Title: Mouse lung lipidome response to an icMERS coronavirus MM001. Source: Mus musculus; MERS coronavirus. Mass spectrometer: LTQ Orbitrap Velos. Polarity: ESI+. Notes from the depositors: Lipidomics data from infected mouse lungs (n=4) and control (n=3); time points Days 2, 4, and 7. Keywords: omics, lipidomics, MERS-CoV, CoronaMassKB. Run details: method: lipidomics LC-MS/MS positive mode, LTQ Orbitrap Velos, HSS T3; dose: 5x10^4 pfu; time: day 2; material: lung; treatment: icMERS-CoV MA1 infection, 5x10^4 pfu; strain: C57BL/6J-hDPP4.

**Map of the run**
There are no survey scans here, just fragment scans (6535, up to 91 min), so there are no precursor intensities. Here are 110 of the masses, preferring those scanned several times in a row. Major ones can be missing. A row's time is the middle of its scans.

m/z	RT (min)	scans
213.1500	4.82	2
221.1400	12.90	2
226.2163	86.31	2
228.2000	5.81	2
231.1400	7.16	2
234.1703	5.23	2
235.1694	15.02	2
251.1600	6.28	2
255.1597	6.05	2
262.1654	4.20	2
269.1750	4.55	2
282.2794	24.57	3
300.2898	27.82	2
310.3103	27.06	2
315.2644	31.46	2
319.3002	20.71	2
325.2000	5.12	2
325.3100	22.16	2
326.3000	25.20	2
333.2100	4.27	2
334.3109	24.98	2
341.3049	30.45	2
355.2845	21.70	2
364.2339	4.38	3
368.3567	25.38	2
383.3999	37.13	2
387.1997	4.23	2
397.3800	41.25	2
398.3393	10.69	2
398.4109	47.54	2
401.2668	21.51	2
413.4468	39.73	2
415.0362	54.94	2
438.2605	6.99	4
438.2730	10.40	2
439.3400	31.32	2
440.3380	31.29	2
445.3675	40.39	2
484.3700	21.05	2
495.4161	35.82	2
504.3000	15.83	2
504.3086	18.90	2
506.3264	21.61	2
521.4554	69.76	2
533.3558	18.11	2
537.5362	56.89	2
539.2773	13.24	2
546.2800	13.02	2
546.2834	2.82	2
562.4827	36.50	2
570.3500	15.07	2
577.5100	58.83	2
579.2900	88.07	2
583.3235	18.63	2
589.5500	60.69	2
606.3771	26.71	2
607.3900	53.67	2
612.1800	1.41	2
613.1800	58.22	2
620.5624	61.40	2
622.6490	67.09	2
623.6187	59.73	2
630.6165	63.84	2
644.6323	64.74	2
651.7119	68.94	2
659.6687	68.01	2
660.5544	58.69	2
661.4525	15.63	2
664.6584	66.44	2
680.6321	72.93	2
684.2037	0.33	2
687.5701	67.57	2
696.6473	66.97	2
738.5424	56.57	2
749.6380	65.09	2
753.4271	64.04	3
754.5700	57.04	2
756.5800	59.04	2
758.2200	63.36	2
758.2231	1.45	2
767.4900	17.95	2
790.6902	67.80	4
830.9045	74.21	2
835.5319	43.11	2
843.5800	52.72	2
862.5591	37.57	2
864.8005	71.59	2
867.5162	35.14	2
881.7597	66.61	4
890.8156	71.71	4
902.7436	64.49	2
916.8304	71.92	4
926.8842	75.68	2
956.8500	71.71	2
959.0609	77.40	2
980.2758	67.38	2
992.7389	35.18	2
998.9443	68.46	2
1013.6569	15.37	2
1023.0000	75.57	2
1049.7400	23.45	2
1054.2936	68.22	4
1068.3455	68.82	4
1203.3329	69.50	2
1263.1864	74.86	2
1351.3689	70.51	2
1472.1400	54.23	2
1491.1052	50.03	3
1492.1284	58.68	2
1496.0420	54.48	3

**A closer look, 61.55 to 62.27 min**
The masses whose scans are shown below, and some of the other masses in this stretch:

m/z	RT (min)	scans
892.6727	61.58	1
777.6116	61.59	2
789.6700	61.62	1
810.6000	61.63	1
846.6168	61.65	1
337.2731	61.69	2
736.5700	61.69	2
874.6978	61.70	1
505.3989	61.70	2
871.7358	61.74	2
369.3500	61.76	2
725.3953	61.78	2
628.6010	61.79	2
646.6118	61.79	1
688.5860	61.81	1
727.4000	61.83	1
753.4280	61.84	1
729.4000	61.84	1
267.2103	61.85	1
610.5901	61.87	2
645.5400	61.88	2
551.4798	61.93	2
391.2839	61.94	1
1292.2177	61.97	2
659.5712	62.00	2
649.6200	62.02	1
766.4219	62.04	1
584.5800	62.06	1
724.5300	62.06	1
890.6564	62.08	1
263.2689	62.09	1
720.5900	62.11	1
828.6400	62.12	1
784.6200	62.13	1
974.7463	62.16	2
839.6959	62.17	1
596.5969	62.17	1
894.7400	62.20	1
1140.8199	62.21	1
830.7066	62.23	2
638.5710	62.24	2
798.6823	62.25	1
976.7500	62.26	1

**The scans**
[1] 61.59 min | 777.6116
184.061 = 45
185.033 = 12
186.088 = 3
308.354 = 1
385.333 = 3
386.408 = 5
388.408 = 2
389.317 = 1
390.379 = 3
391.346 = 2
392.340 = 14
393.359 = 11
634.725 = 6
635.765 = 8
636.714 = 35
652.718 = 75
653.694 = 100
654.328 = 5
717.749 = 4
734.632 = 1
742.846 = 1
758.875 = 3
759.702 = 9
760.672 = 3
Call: Tentative composition C42H86N2O8P+. Some main peaks are unassigned, so the spectrum may be mixed.

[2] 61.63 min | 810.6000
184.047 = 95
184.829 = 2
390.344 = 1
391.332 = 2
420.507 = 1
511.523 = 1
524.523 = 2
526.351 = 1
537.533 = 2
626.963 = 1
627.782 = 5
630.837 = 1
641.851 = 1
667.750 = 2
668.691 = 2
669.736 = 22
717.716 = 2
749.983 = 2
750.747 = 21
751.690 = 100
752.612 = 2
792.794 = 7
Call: Tentative composition C46H85NO8P+. Some main peaks are unassigned, so the spectrum may be mixed.

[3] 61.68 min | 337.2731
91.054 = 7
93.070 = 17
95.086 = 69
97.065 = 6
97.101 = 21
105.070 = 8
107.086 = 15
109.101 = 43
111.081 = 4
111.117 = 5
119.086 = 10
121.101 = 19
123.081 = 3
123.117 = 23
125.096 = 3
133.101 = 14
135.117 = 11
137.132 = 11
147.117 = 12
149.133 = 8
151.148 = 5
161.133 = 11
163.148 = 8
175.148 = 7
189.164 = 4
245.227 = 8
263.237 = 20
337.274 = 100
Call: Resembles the [M+H]+ spectrum of FA 18:2 ethyl ester (m/z 309.2788); the precursor differs by +CO. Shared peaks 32, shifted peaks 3. That gives C21H36O3 ([M+H]+). The formula is firmer than the structure.
Peak formulas, by exact mass: 91.054 C7H7+ | 93.070 C7H9+ | 95.086 C7H11+ | 97.065 C6H9O+ | 97.101 C7H13+ | 105.070 C8H9+ | 107.086 C8H11+ | 109.101 C8H13+ | 111.081 C7H11O+ | 111.117 C8H15+ | 119.086 C9H11+ | 121.101 C9H13+ | 123.081 C8H11O+ | 123.117 C9H15+ | 125.096 C8H13O+ | 133.101 C10H13+ | 135.117 C10H15+ | 137.132 C10H17+ | 147.117 C11H15+ | 149.133 C11H17+ | 151.148 C11H19+ | 161.133 C12H17+ | 163.148 C12H19+ | 175.148 C13H19+ | 189.164 C14H21+ | 245.227 C18H29+ (loss of C3H8O3) | 263.237 C18H31O+ (loss of C3H6O2) | 337.274 C21H37O3+ precursor

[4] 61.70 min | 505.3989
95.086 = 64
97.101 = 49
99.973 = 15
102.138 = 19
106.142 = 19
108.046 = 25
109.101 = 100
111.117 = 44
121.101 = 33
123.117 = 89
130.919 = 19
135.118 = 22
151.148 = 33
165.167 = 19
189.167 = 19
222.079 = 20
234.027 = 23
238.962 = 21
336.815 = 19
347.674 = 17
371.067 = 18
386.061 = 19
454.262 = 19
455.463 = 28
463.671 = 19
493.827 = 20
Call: Candidate ion formulas, none certain: C30H53N2O4+ 0.26. Small ions: 151.148 C11H19+, 135.118 C10H15+, 123.117 C9H15+, 121.101 C9H13+, 111.117 C8H15+, 109.101 C8H13+, 97.101 C7H13+, 95.086 C7H11+.

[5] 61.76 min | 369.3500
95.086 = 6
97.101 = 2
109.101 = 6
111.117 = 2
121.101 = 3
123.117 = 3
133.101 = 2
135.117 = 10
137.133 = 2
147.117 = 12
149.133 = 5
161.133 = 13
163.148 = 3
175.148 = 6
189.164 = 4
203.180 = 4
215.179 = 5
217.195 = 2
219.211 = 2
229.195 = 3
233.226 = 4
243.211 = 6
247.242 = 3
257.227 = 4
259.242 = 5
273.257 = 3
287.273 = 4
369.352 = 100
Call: The ion is C27H45+. Likely class: Steroids and steroid derivatives.
Peak formulas, by exact mass: 95.086 C7H11+ | 97.101 C7H13+ | 109.101 C8H13+ | 111.117 C8H15+ | 121.101 C9H13+ | 123.117 C9H15+ | 133.101 C10H13+ | 135.117 C10H15+ | 137.133 C10H17+ | 147.117 C11H15+ | 149.133 C11H17+ | 161.133 C12H17+ | 163.148 C12H19+ | 175.148 C13H19+ | 189.164 C14H21+ | 203.180 C15H23+ | 215.179 C16H23+ | 217.195 C16H25+ | 219.211 C16H27+ | 229.195 C17H25+ | 233.226 C17H29+ | 243.211 C18H27+ | 247.242 C18H31+ | 257.227 C19H29+ | 259.242 C19H31+ | 273.257 C20H33+ (loss of C7H12) | 287.273 C21H35+ (loss of C6H10) | 369.352 C27H45+ precursor

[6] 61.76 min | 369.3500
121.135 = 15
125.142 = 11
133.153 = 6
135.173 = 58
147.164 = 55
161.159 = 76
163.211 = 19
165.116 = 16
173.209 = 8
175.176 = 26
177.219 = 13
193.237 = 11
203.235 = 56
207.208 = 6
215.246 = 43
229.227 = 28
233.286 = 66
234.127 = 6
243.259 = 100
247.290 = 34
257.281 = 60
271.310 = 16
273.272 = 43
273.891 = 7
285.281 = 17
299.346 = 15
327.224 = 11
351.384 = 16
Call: The ion is C27H45+. This scan alone may not settle the call. Some main peaks are unassigned, so the spectrum may be mixed.

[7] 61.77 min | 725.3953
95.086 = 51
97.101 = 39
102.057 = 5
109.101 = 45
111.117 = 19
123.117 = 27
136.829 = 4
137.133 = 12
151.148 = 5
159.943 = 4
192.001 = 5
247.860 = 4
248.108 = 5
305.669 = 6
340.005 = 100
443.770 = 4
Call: Small ions: 151.148 C11H19+, 137.133 C10H17+, 123.117 C9H15+, 111.117 C8H15+, 109.101 C8H13+, 97.101 C7H13+, 95.086 C7H11+.

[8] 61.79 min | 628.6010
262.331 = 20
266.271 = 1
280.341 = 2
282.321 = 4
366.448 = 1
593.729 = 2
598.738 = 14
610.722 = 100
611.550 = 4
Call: Reads as inorganic or metal-containing ion.

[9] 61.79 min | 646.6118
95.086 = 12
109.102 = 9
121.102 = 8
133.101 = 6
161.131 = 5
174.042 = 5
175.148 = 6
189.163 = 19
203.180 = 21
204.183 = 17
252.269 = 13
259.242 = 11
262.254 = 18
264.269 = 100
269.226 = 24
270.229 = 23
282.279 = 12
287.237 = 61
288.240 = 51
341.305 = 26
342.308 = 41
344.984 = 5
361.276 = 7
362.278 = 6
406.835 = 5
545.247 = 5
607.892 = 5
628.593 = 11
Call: Cer 18:1;O2/24:2, C42H79NO3, [M+H]+; ceramide by its class-specific fragments. Double-bond positions are not determined.
Peak formulas, by exact mass: 95.086 C7H11+ | 109.102 C8H13+ | 121.102 C9H13+ | 133.101 C10H13+ | 161.131 C12H17+ | 175.148 C13H19+ | 189.163 C14H21+ | 203.180 C15H23+ | 252.269 C17H34N+ | 259.242 C19H31+ | 262.254 C18H32N+ | 264.269 C18H34N+ | 269.226 C20H29+ | 282.279 C18H36NO+ | 287.237 C20H31O+ | 341.305 C21H41O3+

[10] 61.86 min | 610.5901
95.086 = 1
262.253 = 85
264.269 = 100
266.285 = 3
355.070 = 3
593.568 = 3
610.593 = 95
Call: Tentative composition C42H76NO+.
Peak formulas, by exact mass: 262.253 C18H32N+ | 264.269 C18H34N+ | 610.593 C42H76NO+ precursor

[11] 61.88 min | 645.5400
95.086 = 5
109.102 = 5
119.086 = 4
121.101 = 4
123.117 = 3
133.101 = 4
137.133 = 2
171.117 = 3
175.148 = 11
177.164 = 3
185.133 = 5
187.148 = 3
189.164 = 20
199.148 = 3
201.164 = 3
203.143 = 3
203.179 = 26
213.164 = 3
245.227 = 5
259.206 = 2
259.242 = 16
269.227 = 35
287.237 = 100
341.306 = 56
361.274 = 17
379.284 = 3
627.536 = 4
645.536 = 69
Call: Candidate ion formulas, none certain: C36H73N2O7+ 0.22; C41H73O5+ 0.09.

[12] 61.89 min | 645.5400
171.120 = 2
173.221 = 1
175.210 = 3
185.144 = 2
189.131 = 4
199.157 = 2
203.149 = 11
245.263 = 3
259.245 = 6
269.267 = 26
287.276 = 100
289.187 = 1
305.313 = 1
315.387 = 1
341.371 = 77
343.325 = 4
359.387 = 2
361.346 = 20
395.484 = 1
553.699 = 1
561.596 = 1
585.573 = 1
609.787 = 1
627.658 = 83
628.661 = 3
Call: The ion is C41H73O5+. This scan alone may not settle the call.

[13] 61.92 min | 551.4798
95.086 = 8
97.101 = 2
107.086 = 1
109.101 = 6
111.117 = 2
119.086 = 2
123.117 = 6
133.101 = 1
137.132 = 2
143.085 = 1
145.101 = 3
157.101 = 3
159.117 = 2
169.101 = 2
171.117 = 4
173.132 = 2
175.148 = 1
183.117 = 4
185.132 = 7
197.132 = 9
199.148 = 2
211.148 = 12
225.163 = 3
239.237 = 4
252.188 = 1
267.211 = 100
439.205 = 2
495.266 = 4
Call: Tentative composition C38H63O2+.
Ranked candidates for C38H62O2 [M+H]+: CCCCCCCCCCCCCCCCCC(=O)OCC=C(C)C=CC=C(C)C=CC1=C(C)C=CCC1(C)C (in silico): 0.18 | not listed: 0.82
Peak formulas, by exact mass: 95.086 C7H11+ | 109.101 C8H13+ | 123.117 C9H15+ | 183.117 C14H15+ | 185.132 C14H17+ | 197.132 C15H17+ | 211.148 C16H19+ | 267.211 C20H27+

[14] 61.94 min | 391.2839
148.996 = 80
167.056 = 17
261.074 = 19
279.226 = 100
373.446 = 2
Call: Tentative composition C24H39O4+. Some main peaks are unassigned, so the spectrum may be mixed.

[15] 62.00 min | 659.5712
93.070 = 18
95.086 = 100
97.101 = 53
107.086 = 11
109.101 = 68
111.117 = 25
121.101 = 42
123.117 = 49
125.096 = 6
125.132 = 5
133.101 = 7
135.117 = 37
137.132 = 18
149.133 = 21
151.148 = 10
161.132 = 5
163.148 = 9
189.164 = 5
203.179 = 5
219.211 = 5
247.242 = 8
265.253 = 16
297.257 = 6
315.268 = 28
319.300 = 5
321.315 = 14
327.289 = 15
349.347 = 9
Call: Tentative composition C41H75N2O4+.
Ranked candidates for C41H71NO4 [M+NH4]+: C=C(COC(=O)CCCCCCCC=CCCCCCCCC)C(C#N)OC(=O)CCCCCCCC=CCCCCCCCC: 0.32 | CCCCCCCCC=CCCCCCCCC(=O)OCC(=CC#N)COC(=O)CCCCCCCC=CCCCCCCCC: 0.05 | not listed: 0.63
Peak formulas, by exact mass: 93.070 C7H9+ | 95.086 C7H11+ | 97.101 C7H13+ | 107.086 C8H11+ | 109.101 C8H13+ | 111.117 C8H15+ | 121.101 C9H13+ | 123.117 C9H15+ | 125.096 C8H13O+ | 125.132 C9H17+ | 133.101 C10H13+ | 135.117 C10H15+ | 137.132 C10H17+ | 149.133 C11H17+ | 151.148 C11H19+ | 161.132 C12H17+ | 163.148 C12H19+ | 189.164 C14H21+ | 203.179 C15H23+ | 219.211 C16H27+ | 247.242 C18H31+ | 265.253 C18H33O+ | 297.257 C22H33+ | 315.268 C22H35O+ | 319.300 C22H39O+ | 321.315 C22H41O+ | 327.289 C20H39O3+ | 349.347 C24H45O+

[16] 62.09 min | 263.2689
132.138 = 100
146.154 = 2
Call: Tentative composition C14H35N2O2+.
Peak formulas, by exact mass: 132.138 C7H18NO+

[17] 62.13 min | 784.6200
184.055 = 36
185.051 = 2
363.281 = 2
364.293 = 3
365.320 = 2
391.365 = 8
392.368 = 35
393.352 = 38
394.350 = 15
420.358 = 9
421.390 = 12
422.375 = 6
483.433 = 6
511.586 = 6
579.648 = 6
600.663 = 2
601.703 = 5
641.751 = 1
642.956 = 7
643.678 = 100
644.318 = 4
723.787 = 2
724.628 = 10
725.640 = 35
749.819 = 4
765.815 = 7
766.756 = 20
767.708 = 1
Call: Tentative composition C45H87NO7P+. Some main peaks are unassigned, so the spectrum may be mixed.

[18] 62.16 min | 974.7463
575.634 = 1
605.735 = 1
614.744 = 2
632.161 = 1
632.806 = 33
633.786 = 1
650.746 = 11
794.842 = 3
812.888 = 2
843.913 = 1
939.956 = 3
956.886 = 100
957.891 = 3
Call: The ion is C54H104NO13+. This scan alone may not settle the call. Some main peaks are unassigned, so the spectrum may be mixed.

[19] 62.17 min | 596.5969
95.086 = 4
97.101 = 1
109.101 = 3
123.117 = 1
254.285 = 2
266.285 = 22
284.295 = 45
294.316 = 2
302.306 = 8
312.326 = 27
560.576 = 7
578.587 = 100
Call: Cer 38:0;O2, C38H77NO3, [M+H]+ (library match). Class: ceramide.
Peak formulas, by exact mass: 95.086 C7H11+ | 97.101 C7H13+ | 109.101 C8H13+ | 123.117 C9H15+ | 254.285 C17H36N+ | 266.285 C18H36N+ | 284.295 C18H38NO+ | 294.316 C20H40N+ | 302.306 C18H40NO2+ | 312.326 C20H42NO+ | 560.576 C38H74NO+ (loss of 2 H2O) | 578.587 C38H76NO2+ (loss of H2O)

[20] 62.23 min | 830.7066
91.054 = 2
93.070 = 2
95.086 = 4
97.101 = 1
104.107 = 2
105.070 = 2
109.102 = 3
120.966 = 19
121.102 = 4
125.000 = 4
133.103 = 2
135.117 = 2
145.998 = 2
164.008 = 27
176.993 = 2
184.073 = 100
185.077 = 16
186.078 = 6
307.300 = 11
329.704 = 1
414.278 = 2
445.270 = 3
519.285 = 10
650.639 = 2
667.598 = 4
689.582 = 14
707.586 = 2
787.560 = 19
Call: A weak lead: SM 42:2;O2, C47H93N2O6P, [M+NH4]+. This ion alone may not settle the call.
Peak formulas, by exact mass: 95.086 C7H11+ | 307.300 C21H39O+ | 689.582 C40H82O6P+

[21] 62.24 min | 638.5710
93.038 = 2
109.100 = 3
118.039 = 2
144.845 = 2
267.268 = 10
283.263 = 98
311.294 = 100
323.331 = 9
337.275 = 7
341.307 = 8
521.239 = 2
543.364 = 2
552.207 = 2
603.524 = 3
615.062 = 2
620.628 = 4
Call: Tentative composition C39H76NO5+.
Peak formulas, by exact mass: 267.268 C18H35O+ | 283.263 C18H35O2+ | 311.294 C20H39O2+ | 323.331 C22H43O+ | 337.275 C21H37O3+ | 341.307 C21H41O3+

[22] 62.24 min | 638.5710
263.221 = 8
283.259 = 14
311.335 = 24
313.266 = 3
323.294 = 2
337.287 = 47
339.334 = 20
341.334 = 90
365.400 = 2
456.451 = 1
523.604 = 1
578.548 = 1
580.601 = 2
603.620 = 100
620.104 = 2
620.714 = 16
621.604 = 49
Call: Tentative composition C39H76NO5+. Some main peaks are unassigned, so the spectrum may be mixed.

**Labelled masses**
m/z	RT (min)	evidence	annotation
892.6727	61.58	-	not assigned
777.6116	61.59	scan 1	tentatively C42H86N2O8P+ (the spectrum may be mixed)
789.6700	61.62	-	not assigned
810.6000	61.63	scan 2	tentatively C46H85NO8P+ (the spectrum may be mixed)
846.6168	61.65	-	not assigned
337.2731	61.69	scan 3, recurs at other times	probably C21H36O3 [M+H]+ (perhaps background, or a peak's tail)
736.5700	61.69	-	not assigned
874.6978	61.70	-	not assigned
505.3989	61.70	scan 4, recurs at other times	not assigned (perhaps background, or a peak's tail)
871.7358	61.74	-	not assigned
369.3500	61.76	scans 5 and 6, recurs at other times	C27H45+ (perhaps background, or a peak's tail)
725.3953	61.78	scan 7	not assigned
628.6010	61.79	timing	probably [M+H-H2O]+ of the molecule that gives 646.6118 (Cer 18:1;O2/24:2)
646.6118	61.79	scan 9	Cer 18:1;O2/24:2, C42H79NO3 [M+H]+
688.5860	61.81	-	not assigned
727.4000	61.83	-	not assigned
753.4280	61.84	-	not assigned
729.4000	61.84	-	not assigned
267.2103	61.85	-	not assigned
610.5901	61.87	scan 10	tentatively C42H76NO+
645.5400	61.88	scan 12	probably C41H73O5+
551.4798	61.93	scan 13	tentatively C38H63O2+
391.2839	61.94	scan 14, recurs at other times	tentatively C24H39O4+ (the spectrum may be mixed) (perhaps background, or a peak's tail)
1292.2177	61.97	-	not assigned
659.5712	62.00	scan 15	tentatively C41H75N2O4+
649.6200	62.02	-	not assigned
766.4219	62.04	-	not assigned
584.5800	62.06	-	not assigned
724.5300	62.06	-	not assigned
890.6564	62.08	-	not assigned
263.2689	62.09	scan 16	tentatively C14H35N2O2+
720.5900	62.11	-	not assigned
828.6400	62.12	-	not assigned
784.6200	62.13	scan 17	tentatively C45H87NO7P+ (the spectrum may be mixed)
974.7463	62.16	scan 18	probably C54H104NO13+ (the spectrum may be mixed)
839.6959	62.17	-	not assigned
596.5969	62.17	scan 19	putatively Cer 38:0;O2, C38H77NO3 [M+H]+
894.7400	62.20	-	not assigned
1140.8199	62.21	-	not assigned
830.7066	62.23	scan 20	tentatively SM 42:2;O2, C47H93N2O6P [M+NH4]+
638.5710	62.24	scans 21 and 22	tentatively C39H76NO5+
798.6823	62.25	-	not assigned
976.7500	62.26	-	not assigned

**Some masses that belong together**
- At 61.79 min, 2 masses probably come from one molecule, Cer 18:1;O2/24:2 (C42H79NO3): 646.6118 [M+H]+ and 628.6010 [M+H-H2O]+.